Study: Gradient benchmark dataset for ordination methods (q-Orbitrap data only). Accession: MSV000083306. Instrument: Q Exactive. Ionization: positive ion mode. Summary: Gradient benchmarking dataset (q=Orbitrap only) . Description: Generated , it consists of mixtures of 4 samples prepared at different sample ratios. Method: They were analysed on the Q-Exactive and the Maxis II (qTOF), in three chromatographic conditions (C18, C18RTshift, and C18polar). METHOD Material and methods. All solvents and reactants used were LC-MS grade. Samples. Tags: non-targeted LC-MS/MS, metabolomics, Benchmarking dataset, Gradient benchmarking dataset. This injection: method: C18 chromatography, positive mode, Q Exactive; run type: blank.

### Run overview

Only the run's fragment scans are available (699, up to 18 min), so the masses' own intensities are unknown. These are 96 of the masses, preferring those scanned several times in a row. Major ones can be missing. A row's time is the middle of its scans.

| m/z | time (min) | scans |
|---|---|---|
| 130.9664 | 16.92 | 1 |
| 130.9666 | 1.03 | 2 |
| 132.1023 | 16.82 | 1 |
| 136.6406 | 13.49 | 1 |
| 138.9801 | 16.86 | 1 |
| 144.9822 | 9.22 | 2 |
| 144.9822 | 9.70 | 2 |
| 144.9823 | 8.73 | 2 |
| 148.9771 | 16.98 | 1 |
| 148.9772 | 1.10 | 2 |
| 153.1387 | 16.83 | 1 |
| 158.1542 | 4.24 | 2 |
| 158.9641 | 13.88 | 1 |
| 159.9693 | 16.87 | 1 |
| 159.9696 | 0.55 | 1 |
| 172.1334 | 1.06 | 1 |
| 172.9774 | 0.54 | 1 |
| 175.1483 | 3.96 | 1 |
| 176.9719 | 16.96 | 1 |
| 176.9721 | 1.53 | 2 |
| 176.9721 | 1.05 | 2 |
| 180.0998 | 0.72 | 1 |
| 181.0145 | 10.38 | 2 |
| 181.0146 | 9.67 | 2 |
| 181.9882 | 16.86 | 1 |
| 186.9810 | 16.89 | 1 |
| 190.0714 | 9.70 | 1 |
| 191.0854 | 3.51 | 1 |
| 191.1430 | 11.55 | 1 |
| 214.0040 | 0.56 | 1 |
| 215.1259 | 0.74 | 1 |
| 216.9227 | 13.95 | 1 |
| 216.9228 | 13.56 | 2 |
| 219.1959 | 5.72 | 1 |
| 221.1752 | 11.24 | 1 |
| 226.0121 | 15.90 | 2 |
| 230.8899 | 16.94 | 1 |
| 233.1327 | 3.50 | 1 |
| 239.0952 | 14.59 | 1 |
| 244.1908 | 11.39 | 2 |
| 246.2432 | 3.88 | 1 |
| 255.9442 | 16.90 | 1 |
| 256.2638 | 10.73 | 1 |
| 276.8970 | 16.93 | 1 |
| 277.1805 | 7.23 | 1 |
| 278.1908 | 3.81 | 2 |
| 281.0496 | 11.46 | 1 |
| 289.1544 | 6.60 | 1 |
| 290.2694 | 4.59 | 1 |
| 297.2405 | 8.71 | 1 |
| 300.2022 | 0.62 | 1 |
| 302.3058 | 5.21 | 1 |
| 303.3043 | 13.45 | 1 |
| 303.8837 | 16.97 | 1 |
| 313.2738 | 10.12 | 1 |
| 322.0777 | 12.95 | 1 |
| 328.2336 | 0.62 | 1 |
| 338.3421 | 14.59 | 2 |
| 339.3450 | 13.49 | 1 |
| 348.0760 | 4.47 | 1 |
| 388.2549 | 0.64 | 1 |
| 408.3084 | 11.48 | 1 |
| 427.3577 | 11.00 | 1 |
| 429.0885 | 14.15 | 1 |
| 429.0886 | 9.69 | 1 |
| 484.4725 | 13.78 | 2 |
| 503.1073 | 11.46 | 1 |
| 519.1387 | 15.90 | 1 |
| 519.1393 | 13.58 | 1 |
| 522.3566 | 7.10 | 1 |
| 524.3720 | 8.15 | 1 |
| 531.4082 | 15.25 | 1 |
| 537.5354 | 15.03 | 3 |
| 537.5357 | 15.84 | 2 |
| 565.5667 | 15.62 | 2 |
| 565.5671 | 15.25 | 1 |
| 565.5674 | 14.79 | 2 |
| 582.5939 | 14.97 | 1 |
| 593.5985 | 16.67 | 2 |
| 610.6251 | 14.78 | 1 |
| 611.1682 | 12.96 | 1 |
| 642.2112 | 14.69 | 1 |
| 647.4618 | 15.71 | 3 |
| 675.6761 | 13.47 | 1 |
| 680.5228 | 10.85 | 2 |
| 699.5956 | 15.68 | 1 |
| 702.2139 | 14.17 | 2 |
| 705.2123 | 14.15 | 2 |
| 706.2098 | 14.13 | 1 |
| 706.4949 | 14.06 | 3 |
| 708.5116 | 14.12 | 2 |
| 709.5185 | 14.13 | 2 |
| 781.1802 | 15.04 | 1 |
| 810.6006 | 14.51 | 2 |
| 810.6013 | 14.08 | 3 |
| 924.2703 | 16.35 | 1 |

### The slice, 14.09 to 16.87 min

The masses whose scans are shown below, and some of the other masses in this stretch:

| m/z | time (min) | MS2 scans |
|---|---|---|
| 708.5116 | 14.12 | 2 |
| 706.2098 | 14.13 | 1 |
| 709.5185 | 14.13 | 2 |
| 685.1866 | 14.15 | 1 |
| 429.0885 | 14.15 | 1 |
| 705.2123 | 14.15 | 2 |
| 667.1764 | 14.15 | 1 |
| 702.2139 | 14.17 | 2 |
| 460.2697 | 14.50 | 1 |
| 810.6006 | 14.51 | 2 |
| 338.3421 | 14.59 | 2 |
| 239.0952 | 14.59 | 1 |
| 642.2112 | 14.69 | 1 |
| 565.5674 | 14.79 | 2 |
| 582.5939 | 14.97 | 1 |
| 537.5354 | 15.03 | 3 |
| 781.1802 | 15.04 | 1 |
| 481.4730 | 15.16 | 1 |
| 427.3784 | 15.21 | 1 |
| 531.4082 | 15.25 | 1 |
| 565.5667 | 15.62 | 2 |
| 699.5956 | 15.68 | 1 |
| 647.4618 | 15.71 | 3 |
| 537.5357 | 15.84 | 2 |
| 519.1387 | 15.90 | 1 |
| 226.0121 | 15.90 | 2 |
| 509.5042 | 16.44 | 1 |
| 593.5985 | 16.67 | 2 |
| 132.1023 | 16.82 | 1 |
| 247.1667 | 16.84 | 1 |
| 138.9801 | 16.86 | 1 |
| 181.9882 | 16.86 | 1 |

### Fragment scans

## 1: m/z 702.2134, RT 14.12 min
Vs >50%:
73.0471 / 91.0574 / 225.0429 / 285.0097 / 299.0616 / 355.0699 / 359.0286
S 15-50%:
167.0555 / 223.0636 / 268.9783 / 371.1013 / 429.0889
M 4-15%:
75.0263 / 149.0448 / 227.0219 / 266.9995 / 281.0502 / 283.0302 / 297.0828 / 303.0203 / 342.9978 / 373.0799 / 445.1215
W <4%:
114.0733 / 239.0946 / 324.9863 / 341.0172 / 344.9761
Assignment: Reads as siloxane background ion.

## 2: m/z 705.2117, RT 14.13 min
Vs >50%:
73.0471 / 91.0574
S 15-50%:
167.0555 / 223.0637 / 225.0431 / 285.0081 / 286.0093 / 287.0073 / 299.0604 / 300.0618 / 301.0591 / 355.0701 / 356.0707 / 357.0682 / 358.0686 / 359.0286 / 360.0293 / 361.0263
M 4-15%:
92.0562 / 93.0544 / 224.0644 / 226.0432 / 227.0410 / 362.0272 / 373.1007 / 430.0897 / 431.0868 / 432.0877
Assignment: Low-mass fragments fit 93.0544 C3H9O3+.

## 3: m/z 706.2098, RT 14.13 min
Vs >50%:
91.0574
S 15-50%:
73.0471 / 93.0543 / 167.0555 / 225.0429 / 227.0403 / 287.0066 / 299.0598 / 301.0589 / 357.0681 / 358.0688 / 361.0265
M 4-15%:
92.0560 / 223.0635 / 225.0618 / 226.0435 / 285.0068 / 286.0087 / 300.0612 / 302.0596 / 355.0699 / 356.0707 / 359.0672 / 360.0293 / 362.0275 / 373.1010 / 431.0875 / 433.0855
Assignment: Low-mass fragments fit 93.0543 C3H9O3+.

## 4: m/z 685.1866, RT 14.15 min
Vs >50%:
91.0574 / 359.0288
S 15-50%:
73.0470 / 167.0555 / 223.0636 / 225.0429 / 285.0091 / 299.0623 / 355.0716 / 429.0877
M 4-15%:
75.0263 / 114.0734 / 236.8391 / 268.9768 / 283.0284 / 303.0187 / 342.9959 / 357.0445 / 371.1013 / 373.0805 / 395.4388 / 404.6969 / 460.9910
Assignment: Reads as siloxane background ion.

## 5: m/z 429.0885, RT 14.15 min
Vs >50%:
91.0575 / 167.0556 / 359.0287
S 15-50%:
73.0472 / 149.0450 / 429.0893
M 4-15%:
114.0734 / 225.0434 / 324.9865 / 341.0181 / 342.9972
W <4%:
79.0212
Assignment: Reads as siloxane background ion.

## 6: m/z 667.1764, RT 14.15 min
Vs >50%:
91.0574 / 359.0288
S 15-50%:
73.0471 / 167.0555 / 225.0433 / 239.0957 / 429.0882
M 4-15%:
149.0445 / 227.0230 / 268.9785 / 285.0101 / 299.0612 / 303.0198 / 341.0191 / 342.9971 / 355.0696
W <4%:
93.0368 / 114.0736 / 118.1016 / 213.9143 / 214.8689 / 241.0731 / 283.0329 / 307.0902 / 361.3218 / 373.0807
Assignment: Reads as siloxane background ion.

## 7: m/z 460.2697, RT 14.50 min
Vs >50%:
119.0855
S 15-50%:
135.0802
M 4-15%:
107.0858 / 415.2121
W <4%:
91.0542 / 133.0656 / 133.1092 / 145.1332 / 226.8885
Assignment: Formula candidates: C26H38NO6+ 0.83. Assuming C26H38NO6+: fragments: 415.2121 C24H31O6+, 135.0802 C9H11O+, 119.0855 C9H11+, 107.0858 C8H11+. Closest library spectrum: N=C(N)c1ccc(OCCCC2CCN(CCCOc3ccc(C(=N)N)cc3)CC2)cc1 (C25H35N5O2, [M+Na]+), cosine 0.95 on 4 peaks; too weak to name it.

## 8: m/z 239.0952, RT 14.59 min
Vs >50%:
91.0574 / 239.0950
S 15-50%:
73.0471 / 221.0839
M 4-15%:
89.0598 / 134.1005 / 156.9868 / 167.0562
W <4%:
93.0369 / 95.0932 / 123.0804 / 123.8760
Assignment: Reads as siloxane background ion.

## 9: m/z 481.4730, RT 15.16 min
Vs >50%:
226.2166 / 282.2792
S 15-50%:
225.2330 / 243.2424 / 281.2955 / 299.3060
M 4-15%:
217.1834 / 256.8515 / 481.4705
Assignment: Ion C30H61N2O2+, likely [M+H]+ of C30H60N2O2; structure open.
Ranked candidates for C30H60N2O2 [M+H]+: CCCCCCCCCCCCCCCC(=O)NCCNC(=O)CCCCCCCCCCC (in silico) 0.18; none of these 0.82
Assigned peaks: m/z 225.2330 C14H29N2+; m/z 226.2166 C14H28NO+; m/z 243.2424 C14H31N2O+; m/z 281.2955 C18H37N2+; m/z 282.2792 C18H36NO+; m/z 299.3060 C18H39N2O+; m/z 481.4705 C30H61N2O2+ precursor

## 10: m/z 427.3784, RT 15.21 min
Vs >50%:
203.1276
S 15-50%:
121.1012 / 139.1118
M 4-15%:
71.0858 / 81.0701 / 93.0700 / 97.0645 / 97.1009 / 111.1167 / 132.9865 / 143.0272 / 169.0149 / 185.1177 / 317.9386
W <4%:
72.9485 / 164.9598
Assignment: Ion C26H51O4+, likely [M+H]+ of C26H50O4; structure open. Likely class: Fatty Acyls.
Ranked candidates for C26H50O4 [M+H]+: bis (2ethylhexyl) sebacate, CCCCC(CC)COC(=O)CCCCCCCCC(=O)OCC(CC)CCCC 0.11; Dioctyl sebacate, CCCCCCCCOC(=O)CCCCCCCCC(=O)OCCCCCCCC 0.08; none of these 0.81
Assigned peaks: m/z 71.0858 C5H11+; m/z 81.0701 C6H9+; m/z 93.0700 C7H9+; m/z 97.0645 C6H9O+; m/z 97.1009 C7H13+; m/z 111.1167 C8H15+; m/z 121.1012 C9H13+; m/z 139.1118 C9H15O+; m/z 185.1177 C10H17O3+; m/z 203.1276 C10H19O4+

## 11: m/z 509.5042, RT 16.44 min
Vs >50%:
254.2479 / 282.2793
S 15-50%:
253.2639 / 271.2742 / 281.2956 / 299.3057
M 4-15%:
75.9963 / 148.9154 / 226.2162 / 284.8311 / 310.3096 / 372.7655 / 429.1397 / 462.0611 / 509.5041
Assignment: Ion C32H65N2O2+, likely [M+H]+ of C32H64N2O2; structure open. Likely class: Fatty Acyls.
Ranked candidates for C32H64N2O2 [M+H]+: N-[2-(tetradecanoylamino)ethyl]hexadecanamide, CCCCCCCCCCCCCCCC(=O)NCCNC(=O)CCCCCCCCCCCCC 0.50; none of these 0.50
Assigned peaks: m/z 226.2162 C14H28NO+; m/z 253.2639 C16H33N2+; m/z 254.2479 C16H32NO+; m/z 271.2742 C16H35N2O+; m/z 281.2956 C18H37N2+; m/z 282.2793 C18H36NO+; m/z 299.3057 C18H39N2O+; m/z 310.3096 C20H40NO+; m/z 509.5041 C32H65N2O2+ precursor

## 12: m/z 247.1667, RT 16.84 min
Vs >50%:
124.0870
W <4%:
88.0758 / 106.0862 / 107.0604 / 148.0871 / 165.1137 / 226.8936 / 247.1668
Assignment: Ion formula C12H19N6+; adduct and structure open.
Assigned peaks: m/z 124.0870 C6H10N3+; m/z 247.1668 C12H19N6+ precursor

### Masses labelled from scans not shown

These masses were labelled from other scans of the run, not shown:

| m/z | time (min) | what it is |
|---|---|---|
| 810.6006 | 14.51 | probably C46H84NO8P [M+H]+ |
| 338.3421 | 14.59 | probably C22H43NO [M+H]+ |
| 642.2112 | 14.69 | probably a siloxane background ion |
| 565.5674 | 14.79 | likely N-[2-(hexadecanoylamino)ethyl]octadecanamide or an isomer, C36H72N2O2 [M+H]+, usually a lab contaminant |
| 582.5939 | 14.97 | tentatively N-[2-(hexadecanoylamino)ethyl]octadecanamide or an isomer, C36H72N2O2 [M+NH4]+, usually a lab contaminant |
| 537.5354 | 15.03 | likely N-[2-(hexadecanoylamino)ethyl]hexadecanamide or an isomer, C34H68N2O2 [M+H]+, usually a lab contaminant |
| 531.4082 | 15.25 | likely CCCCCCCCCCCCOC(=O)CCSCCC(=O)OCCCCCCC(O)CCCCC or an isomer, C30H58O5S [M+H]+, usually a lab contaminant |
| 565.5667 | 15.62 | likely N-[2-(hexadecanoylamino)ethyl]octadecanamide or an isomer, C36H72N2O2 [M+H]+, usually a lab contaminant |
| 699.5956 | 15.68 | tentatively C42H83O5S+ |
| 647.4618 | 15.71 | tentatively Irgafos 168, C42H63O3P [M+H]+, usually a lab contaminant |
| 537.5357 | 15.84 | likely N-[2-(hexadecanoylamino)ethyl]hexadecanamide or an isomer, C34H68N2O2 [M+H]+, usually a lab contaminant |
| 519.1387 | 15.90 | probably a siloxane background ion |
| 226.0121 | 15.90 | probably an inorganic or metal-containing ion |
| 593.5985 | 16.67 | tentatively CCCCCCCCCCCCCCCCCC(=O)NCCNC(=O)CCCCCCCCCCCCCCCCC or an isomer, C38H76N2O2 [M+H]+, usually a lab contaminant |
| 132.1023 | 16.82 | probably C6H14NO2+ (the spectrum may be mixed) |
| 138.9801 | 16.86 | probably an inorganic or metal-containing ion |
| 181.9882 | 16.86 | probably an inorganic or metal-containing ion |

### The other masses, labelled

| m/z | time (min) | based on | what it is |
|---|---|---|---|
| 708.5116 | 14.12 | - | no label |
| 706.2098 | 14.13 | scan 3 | no label |
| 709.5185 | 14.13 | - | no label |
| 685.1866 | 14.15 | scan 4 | probably a siloxane background ion |
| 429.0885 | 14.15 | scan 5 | probably a siloxane background ion |
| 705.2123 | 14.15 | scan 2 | no label |
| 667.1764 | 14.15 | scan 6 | probably a siloxane background ion |
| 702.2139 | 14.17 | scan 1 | probably a siloxane background ion |
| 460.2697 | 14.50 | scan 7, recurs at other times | no label (perhaps background, or a peak's tail) |
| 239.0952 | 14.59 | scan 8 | probably a siloxane background ion |
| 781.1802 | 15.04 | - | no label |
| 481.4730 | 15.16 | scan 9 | probably C30H60N2O2 [M+H]+ |
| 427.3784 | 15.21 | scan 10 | probably C26H50O4 [M+H]+ |
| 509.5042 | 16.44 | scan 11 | probably C32H64N2O2 [M+H]+ |
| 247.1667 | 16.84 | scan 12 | C12H19N6+ |